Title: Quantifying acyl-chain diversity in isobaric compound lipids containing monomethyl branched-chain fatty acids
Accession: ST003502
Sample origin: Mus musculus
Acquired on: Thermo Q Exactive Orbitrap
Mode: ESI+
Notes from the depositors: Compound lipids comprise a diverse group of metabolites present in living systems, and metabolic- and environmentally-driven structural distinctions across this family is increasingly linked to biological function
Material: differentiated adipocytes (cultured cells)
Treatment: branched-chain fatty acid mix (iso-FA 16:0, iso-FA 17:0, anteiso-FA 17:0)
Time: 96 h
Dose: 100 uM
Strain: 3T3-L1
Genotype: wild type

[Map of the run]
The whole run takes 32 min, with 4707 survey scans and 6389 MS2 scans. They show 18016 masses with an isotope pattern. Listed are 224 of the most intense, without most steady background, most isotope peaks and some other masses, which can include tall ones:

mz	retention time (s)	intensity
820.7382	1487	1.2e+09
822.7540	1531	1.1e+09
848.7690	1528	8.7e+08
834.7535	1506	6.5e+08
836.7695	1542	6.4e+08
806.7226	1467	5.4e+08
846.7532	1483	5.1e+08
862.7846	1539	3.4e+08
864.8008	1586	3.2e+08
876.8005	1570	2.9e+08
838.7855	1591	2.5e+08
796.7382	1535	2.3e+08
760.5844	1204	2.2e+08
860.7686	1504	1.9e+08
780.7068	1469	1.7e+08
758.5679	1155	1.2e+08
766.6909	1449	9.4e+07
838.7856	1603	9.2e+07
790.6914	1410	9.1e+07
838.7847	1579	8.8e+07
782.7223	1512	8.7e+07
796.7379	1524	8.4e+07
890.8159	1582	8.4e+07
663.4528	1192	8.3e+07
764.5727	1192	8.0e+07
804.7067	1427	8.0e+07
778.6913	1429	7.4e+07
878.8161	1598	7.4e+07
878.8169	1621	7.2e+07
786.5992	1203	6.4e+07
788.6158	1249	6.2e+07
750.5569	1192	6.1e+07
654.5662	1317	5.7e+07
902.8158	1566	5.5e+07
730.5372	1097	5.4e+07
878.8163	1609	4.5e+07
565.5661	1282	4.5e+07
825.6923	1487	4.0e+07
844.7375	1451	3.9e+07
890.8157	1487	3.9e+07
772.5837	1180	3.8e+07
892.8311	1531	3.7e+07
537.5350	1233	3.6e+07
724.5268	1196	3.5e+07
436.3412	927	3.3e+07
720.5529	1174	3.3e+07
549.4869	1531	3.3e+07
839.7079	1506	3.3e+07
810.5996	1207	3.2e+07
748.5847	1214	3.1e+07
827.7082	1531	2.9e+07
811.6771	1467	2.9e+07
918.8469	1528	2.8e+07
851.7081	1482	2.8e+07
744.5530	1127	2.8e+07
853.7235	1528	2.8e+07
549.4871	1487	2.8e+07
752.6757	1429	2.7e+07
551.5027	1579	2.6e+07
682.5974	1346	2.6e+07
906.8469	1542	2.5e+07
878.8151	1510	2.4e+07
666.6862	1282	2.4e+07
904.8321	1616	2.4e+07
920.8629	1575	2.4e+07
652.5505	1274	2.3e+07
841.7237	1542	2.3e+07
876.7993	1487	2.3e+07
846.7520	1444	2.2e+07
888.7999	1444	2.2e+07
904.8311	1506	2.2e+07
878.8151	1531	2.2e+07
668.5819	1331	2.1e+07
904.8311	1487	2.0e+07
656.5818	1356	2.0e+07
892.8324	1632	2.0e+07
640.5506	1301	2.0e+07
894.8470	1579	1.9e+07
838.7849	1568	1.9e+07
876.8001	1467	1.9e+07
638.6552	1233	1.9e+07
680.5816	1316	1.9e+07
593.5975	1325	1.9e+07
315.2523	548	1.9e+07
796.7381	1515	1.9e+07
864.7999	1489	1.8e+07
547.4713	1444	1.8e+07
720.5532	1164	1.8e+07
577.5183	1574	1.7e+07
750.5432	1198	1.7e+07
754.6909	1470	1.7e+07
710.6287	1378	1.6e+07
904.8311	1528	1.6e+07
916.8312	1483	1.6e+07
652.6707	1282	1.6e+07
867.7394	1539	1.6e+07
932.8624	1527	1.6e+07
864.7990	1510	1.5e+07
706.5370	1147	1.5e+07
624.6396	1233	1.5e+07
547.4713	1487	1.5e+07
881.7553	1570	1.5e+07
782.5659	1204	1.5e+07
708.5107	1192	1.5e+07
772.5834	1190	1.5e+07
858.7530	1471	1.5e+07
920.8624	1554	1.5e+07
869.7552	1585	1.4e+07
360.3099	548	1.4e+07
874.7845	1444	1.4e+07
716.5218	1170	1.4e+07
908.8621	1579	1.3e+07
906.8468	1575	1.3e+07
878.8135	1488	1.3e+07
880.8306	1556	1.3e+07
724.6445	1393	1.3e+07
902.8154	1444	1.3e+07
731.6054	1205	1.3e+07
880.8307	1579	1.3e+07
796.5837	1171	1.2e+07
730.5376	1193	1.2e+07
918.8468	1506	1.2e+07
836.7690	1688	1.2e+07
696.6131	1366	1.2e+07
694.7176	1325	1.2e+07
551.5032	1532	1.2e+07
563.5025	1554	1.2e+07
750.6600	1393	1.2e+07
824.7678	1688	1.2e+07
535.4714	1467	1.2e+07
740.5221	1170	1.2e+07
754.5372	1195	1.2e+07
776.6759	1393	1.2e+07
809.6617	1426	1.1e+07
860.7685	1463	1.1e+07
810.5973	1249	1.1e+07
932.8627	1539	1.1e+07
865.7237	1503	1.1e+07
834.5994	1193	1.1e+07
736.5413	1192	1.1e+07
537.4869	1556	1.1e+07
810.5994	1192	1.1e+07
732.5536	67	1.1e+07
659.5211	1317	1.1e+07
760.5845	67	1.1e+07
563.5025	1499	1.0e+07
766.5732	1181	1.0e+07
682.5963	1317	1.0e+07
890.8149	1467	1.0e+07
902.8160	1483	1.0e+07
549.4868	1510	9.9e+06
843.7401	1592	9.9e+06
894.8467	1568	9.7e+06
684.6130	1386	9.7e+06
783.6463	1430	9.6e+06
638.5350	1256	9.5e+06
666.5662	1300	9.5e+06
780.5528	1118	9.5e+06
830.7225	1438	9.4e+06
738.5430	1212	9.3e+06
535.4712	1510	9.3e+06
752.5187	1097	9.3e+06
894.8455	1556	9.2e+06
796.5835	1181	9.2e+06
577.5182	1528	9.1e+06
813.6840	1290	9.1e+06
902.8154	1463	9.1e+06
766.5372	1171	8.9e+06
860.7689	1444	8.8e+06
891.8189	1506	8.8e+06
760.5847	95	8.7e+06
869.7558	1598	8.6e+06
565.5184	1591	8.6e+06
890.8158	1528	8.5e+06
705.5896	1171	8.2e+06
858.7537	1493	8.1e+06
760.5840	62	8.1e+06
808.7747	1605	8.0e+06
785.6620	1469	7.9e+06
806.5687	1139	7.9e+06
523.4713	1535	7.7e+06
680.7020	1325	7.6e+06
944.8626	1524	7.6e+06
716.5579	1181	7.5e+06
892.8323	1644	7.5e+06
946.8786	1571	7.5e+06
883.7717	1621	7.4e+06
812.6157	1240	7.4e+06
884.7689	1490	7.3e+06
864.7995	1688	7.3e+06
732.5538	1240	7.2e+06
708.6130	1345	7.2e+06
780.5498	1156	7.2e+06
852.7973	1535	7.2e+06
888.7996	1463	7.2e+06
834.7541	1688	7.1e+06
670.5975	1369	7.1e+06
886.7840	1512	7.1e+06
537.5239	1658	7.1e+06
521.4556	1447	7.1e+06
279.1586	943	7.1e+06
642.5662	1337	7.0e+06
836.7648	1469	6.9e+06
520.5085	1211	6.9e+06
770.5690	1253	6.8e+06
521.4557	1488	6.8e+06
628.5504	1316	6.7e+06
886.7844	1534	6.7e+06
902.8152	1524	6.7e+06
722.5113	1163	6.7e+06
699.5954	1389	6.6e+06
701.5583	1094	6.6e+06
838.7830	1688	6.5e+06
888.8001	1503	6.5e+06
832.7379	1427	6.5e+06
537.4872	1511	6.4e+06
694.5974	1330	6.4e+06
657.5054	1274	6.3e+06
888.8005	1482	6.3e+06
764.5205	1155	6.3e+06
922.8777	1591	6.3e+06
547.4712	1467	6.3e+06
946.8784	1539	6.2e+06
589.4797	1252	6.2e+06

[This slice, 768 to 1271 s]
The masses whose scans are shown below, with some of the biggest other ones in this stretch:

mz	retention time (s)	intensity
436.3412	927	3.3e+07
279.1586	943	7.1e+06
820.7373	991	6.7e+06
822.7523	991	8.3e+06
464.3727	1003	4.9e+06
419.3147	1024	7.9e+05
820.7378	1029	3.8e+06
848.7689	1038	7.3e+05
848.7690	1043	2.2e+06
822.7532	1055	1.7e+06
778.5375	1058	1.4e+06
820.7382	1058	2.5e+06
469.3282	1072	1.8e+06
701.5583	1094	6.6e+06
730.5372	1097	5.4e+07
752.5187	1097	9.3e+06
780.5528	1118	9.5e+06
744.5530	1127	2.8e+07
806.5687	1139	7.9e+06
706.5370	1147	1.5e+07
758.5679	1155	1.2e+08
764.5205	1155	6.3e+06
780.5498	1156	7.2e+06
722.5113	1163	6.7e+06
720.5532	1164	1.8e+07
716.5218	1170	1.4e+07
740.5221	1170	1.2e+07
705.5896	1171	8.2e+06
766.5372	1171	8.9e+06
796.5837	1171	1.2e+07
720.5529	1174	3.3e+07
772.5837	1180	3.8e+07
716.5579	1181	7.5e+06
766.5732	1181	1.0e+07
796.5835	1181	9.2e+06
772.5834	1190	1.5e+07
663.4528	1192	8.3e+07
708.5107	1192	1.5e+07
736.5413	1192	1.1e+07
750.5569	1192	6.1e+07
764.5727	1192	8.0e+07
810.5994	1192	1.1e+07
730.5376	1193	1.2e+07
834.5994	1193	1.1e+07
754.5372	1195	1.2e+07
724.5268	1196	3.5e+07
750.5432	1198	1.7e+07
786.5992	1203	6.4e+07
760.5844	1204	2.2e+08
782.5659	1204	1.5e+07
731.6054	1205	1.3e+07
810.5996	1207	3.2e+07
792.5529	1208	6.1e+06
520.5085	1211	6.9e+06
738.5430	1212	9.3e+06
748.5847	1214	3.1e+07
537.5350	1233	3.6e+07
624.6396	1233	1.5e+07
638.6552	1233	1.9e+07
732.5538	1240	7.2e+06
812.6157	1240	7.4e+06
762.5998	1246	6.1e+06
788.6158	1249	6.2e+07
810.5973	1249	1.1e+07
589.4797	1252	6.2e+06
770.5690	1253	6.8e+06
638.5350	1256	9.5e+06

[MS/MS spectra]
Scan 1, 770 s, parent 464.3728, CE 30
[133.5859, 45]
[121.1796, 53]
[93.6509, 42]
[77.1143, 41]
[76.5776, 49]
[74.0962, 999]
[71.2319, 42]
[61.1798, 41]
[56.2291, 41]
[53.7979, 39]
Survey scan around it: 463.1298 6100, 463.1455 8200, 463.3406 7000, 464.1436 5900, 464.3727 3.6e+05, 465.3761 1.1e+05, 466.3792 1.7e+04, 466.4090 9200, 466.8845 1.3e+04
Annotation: Tentative composition C28H50NO4+. This scan alone may not settle the call.
Peak formulas, by exact mass:
- 74.0962 C4H12N+

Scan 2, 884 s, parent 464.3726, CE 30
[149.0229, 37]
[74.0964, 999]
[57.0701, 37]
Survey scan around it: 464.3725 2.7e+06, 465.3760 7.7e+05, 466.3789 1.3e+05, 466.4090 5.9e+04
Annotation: Tentative composition C28H50NO4+.
Peak formulas, by exact mass:
- 74.0964 C4H12N+

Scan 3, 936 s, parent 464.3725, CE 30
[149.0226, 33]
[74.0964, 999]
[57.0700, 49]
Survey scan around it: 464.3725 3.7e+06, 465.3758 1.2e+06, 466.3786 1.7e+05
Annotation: Tentative composition C28H50NO4+.
Peak formulas, by exact mass:
- 57.0700 C4H9+
- 74.0964 C4H12N+

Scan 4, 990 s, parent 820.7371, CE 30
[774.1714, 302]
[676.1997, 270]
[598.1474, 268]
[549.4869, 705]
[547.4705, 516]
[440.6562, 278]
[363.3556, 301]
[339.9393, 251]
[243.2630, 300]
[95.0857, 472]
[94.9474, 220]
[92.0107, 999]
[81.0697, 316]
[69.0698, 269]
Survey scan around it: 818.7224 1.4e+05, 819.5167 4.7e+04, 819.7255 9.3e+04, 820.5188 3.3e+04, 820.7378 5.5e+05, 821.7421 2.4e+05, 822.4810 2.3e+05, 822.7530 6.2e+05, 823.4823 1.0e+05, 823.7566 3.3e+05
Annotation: [M+NH4]+ of TG 48:2, C51H94O6 (rule-based lipid annotation). Only the total of carbons and double bonds is known.
Peak formulas, by exact mass:
- 69.0698 C5H9+
- 81.0697 C6H9+
- 95.0857 C7H11+
- 547.4705 C35H63O4+
- 549.4869 C35H65O4+

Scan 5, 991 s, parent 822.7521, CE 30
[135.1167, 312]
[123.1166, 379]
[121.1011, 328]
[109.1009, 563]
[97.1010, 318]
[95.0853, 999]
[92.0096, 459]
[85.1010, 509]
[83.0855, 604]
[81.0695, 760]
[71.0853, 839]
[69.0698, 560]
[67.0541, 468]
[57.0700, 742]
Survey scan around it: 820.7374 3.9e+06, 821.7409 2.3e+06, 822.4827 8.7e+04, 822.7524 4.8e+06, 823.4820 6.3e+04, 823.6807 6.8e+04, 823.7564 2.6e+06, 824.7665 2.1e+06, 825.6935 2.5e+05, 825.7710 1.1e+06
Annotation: Tentative composition C51H100NO6+.
Peak formulas, by exact mass:
- 57.0700 C4H9+
- 67.0541 C5H7+
- 69.0698 C5H9+
- 71.0853 C5H11+
- 81.0695 C6H9+
- 83.0855 C6H11+
- 85.1010 C6H13+
- 95.0853 C7H11+
- 97.1010 C7H13+
- 109.1009 C8H13+
- 121.1011 C9H13+
- 123.1166 C9H15+
- 135.1167 C10H15+

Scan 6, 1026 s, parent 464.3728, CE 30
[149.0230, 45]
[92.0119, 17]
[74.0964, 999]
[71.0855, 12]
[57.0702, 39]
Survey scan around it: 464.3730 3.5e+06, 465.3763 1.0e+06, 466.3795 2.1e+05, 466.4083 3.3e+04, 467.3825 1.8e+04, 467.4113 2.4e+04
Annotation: Tentative composition C28H50NO4+.
Peak formulas, by exact mass:
- 74.0964 C4H12N+
- 149.0230 C8H5O3+

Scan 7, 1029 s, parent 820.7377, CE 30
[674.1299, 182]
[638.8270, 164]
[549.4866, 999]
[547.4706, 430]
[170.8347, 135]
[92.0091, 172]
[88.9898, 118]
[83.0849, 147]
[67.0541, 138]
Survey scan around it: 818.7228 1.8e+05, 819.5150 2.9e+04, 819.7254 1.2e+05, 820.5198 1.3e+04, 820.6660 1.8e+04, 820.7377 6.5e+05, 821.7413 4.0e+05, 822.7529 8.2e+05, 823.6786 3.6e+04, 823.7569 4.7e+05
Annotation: [M+NH4]+ of TG 48:2, C51H94O6 (rule-based lipid annotation).
Peak formulas, by exact mass:
- 67.0541 C5H7+
- 83.0849 C6H11+
- 547.4706 C35H63O4+
- 549.4866 C35H65O4+

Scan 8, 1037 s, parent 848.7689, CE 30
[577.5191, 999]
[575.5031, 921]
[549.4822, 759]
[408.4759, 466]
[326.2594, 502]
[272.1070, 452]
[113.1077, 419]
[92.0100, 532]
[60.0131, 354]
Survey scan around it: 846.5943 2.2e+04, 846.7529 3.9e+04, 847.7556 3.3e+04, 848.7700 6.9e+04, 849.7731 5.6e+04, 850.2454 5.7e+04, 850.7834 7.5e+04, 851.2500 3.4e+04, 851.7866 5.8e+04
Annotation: Ion C53H102NO6+, likely [M+NH4]+ of C53H98O6; structure open. Class: Glycerolipids.
Peak formulas, by exact mass:
- 326.2594 C23H34O+•
- 575.5031 C37H67O4+
- 577.5191 C37H69O4+

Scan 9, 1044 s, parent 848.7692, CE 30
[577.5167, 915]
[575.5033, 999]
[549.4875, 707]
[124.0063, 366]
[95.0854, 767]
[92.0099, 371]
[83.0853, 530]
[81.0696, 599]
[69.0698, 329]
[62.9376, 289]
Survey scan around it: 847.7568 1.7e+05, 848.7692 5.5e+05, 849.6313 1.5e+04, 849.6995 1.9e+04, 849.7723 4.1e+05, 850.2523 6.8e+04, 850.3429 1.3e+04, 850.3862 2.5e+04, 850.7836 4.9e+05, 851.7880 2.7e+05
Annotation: Lipid: TG 50:2 (C53H98O6, [M+NH4]+).
Peak formulas, by exact mass:
- 69.0698 C5H9+
- 81.0696 C6H9+
- 83.0853 C6H11+
- 95.0854 C7H11+
- 549.4875 C35H65O4+
- 575.5033 C37H67O4+
- 577.5167 C37H69O4+

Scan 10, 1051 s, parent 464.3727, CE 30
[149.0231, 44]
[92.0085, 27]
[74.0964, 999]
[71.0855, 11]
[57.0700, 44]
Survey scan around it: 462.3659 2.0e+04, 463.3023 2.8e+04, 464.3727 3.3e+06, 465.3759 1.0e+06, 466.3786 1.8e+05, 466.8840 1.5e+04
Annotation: Tentative composition C28H50NO4+.
Peak formulas, by exact mass:
- 57.0700 C4H9+
- 74.0964 C4H12N+
- 149.0231 C8H5O3+

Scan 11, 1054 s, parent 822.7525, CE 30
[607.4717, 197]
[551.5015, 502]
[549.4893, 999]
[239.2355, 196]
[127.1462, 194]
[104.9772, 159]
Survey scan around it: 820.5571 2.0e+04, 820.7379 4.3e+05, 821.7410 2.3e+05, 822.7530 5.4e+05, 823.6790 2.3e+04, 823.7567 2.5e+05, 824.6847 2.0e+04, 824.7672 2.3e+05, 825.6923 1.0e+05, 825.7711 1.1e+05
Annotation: [M+NH4]+ of TG 48:1, C51H96O6 (rule-based lipid annotation).
Peak formulas, by exact mass:
- 239.2355 C16H31O+
- 551.5015 C35H67O4+

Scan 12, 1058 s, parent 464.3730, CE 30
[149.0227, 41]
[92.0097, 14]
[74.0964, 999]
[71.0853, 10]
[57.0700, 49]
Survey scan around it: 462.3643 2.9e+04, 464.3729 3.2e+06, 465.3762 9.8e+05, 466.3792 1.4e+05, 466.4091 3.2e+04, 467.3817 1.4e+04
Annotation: Tentative composition C28H50NO4+.
Peak formulas, by exact mass:
- 57.0700 C4H9+
- 74.0964 C4H12N+
- 149.0227 C8H5O3+

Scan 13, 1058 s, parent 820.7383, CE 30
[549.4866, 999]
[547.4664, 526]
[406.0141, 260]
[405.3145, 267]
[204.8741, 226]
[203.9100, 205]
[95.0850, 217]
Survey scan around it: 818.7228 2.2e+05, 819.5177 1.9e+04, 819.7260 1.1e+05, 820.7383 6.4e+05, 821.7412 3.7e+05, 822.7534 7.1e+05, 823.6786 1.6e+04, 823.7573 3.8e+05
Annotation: Ion C51H98NO6+, likely [M+NH4]+ of C51H94O6; structure open. Class: Glycerolipids.
Peak formulas, by exact mass:
- 95.0850 C7H11+
- 405.3145 C29H41O+
- 549.4866 C35H65O4+

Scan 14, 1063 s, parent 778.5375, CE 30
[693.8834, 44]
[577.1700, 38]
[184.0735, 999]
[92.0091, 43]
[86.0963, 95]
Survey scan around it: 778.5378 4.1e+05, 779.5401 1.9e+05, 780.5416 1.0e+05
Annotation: Lipid: PC 36:6 (C44H76NO8P, [M+H]+).
Peak formulas, by exact mass:
- 86.0963 C5H12N+
- 184.0735 C5H15NO4P+

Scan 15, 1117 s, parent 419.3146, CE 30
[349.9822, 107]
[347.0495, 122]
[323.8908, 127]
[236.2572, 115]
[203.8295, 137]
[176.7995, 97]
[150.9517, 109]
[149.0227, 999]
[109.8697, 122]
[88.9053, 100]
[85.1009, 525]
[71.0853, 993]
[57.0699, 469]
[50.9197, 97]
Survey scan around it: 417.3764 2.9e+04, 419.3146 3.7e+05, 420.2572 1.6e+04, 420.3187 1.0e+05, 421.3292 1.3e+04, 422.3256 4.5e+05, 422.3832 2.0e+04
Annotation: Ion C26H43O4+, likely [M+H]+ of C26H42O4; structure open. Class: Benzene and substituted derivatives.
Peak formulas, by exact mass:
- 57.0699 C4H9+
- 71.0853 C5H11+
- 85.1009 C6H13+
- 149.0227 C8H5O3+

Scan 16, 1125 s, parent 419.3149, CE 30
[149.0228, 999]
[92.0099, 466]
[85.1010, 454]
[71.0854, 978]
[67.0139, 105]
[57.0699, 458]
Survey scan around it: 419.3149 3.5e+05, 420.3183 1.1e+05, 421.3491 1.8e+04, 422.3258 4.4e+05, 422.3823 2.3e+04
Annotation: Ion C26H43O4+, likely [M+H]+ of C26H42O4; structure open. Class: Benzene and substituted derivatives.
Peak formulas, by exact mass:
- 57.0699 C4H9+
- 71.0854 C5H11+
- 85.1010 C6H13+
- 149.0228 C8H5O3+

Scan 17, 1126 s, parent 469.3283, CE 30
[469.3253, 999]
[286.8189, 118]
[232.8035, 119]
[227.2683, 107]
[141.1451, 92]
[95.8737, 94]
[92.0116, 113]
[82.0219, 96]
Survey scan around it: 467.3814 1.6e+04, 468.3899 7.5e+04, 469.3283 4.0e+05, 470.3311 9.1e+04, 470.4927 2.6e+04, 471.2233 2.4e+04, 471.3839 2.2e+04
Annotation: Tentative composition C28H46NaO4+. This ion alone may not settle the call.

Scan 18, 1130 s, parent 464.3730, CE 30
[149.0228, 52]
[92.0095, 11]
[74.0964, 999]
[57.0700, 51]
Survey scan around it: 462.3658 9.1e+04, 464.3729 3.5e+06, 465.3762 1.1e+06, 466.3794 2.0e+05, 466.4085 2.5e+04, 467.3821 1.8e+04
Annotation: Tentative composition C28H50NO4+.
Peak formulas, by exact mass:
- 57.0700 C4H9+
- 74.0964 C4H12N+
- 149.0228 C8H5O3+

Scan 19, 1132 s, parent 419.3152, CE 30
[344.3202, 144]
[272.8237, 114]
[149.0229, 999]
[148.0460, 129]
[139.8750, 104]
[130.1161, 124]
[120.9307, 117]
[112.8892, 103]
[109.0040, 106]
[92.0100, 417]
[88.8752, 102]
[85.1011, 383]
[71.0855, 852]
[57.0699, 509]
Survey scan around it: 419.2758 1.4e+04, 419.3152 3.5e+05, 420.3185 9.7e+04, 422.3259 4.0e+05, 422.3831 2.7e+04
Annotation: Ion C26H43O4+, likely [M+H]+ of C26H42O4; structure open. Class: Benzene and substituted derivatives.
Peak formulas, by exact mass:
- 57.0699 C4H9+
- 71.0855 C5H11+
- 85.1011 C6H13+
- 149.0229 C8H5O3+

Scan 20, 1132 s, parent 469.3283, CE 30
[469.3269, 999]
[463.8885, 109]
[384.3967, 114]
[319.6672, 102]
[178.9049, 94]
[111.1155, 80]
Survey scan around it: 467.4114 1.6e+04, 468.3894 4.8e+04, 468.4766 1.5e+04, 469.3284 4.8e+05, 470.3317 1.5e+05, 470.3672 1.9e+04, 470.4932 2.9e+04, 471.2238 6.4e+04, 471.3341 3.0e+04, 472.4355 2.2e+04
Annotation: Tentative composition C28H46NaO4+. This ion alone may not settle the call.

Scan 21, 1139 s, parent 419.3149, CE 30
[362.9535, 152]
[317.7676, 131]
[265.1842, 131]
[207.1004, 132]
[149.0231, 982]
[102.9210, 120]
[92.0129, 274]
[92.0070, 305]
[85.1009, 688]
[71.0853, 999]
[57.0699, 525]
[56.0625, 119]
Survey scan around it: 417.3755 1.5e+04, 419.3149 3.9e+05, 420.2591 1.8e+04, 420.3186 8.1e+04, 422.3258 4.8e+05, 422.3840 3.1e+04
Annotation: Ion C26H43O4+, likely [M+H]+ of C26H42O4; structure open. Class: Benzene and substituted derivatives.
Peak formulas, by exact mass:
- 57.0699 C4H9+
- 71.0853 C5H11+
- 85.1009 C6H13+
- 149.0231 C8H5O3+
- 207.1004 C12H15O3+

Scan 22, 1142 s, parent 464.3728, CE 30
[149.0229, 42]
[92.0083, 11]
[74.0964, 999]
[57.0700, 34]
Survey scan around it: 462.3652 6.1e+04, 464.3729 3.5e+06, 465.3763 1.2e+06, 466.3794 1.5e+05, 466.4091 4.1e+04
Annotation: Tentative composition C28H50NO4+.
Peak formulas, by exact mass:
- 74.0964 C4H12N+
- 149.0229 C8H5O3+

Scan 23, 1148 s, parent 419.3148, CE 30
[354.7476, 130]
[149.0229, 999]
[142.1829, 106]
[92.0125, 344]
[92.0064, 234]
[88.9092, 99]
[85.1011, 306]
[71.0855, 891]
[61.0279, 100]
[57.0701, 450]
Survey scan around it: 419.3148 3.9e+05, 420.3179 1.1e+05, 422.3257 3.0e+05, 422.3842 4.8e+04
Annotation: Composition C26H43O4+; not identified further. Class: Benzene and substituted derivatives.
Peak formulas, by exact mass:
- 57.0701 C4H9+
- 61.0279 C2H5O2+
- 71.0855 C5H11+
- 85.1011 C6H13+
- 149.0229 C8H5O3+

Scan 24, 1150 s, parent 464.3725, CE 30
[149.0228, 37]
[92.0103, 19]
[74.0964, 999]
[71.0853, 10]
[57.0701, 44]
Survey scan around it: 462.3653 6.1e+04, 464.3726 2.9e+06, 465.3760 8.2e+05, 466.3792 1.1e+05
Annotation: Tentative composition C28H50NO4+.
Peak formulas, by exact mass:
- 57.0701 C4H9+
- 74.0964 C4H12N+

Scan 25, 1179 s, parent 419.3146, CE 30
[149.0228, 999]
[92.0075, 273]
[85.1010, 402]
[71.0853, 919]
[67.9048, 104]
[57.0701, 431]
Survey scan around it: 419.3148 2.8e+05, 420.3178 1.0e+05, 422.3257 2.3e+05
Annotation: Ion C26H43O4+, likely [M+H]+ of C26H42O4; structure open. Class: Benzene and substituted derivatives.
Peak formulas, by exact mass:
- 57.0701 C4H9+
- 71.0853 C5H11+
- 85.1010 C6H13+
- 149.0228 C8H5O3+

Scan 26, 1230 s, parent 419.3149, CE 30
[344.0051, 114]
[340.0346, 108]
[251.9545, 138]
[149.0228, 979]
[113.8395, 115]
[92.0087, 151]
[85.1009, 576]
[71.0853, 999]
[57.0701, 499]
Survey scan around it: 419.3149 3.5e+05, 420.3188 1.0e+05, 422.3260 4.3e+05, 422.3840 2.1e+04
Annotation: Ion C26H43O4+, likely [M+H]+ of C26H42O4; structure open. Class: Benzene and substituted derivatives.
Peak formulas, by exact mass:
- 57.0701 C4H9+
- 71.0853 C5H11+
- 85.1009 C6H13+
- 149.0228 C8H5O3+

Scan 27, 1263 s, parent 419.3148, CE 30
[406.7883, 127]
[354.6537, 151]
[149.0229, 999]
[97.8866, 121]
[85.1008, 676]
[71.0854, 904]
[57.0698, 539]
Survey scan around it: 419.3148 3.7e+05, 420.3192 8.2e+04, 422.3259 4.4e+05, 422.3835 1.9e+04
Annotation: Ion C26H43O4+, likely [M+H]+ of C26H42O4; structure open. Class: Benzene and substituted derivatives.
Peak formulas, by exact mass:
- 57.0698 C4H9+
- 71.0854 C5H11+
- 85.1008 C6H13+
- 149.0229 C8H5O3+

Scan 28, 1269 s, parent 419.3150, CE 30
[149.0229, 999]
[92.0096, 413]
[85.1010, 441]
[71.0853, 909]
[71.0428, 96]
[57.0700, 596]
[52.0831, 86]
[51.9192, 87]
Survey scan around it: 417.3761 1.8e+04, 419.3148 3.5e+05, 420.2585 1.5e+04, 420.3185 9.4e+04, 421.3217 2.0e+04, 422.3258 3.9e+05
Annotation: Ion C26H43O4+, likely [M+H]+ of C26H42O4; structure open. Class: Benzene and substituted derivatives.
Peak formulas, by exact mass:
- 57.0700 C4H9+
- 71.0853 C5H11+
- 85.1010 C6H13+
- 149.0229 C8H5O3+

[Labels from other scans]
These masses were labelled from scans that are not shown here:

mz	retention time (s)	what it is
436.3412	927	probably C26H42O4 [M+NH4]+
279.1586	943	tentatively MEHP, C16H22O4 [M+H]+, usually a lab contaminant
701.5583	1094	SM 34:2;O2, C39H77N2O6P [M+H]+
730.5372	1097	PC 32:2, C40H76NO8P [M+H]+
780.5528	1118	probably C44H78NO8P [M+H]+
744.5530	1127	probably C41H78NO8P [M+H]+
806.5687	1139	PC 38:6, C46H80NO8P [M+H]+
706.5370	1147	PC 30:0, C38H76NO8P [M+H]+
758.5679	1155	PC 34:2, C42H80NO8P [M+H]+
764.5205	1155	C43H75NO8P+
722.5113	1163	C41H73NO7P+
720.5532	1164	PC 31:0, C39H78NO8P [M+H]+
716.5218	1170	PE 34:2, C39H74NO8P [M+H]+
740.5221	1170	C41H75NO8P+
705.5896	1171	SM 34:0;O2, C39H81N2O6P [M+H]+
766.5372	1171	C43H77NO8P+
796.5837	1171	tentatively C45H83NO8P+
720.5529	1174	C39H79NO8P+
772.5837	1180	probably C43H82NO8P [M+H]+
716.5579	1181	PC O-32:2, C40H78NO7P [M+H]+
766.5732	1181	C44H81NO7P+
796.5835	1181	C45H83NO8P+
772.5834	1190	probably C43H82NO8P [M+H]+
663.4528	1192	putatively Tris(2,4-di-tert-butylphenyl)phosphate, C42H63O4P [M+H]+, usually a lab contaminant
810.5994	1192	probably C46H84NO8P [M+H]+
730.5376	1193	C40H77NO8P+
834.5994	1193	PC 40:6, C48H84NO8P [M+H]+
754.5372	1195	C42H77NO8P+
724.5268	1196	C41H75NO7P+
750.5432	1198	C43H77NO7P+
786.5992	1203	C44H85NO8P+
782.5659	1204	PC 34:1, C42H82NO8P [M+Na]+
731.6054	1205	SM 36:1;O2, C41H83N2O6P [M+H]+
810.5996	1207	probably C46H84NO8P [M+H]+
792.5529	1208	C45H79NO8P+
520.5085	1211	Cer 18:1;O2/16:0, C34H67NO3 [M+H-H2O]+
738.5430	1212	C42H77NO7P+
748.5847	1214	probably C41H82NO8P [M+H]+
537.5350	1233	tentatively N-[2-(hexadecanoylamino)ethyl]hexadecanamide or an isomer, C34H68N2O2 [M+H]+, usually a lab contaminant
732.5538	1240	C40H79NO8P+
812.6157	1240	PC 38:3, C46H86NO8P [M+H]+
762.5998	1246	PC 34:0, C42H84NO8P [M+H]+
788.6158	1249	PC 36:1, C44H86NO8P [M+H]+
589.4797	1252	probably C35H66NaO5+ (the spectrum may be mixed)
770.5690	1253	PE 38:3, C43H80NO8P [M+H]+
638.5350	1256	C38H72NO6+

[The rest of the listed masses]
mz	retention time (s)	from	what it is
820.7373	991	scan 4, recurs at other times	TG 48:2, C51H94O6 [M+NH4]+ (perhaps background, or a peak's tail)
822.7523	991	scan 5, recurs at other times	tentatively C51H100NO6+ (perhaps background, or a peak's tail)
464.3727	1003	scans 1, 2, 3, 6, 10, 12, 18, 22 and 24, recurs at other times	tentatively C28H50NO4+ (perhaps background, or a peak's tail)
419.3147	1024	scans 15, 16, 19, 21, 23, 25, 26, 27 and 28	probably C26H42O4 [M+H]+
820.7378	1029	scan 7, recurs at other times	TG 48:2, C51H94O6 [M+NH4]+ (perhaps background, or a peak's tail)
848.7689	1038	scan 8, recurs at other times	probably C53H98O6 [M+NH4]+ (perhaps background, or a peak's tail)
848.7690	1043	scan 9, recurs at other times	TG 50:2, C53H98O6 [M+NH4]+ (perhaps background, or a peak's tail)
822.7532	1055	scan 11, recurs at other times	TG 48:1, C51H96O6 [M+NH4]+ (perhaps background, or a peak's tail)
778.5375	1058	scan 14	PC 36:6, C44H76NO8P [M+H]+
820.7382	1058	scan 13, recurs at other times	probably C51H94O6 [M+NH4]+ (perhaps background, or a peak's tail)
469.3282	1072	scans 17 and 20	tentatively C28H46NaO4+
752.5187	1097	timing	probably [M+Na]+ of the molecule that gives 730.5372 (PC 32:2)
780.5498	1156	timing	probably [M+Na]+ of the molecule that gives 758.5679 (PC 34:2)
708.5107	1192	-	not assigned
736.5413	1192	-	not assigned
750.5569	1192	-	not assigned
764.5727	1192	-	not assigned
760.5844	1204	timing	probably [M+H]+ of the molecule that gives 782.5659 (PC 34:1)
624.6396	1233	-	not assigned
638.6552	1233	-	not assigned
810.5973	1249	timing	probably [M+Na]+ of the molecule that gives 788.6158 (PC 36:1)

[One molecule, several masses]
- At 1097 s, 2 masses probably come from one molecule, PC 32:2 (C40H76NO8P): 730.5372 [M+H]+ and 752.5187 [M+Na]+.
- At 1155 s, 2 masses probably come from one molecule, PC 34:2 (C42H80NO8P): 758.5679 [M+H]+ and 780.5498 [M+Na]+.
- At 1204 s, 2 masses probably come from one molecule, PC 34:1 (C42H82NO8P): 782.5659 [M+Na]+ and 760.5844 [M+H]+.
- At 1249 s, 2 masses probably come from one molecule, PC 36:1 (C44H86NO8P): 788.6158 [M+H]+ and 810.5973 [M+Na]+.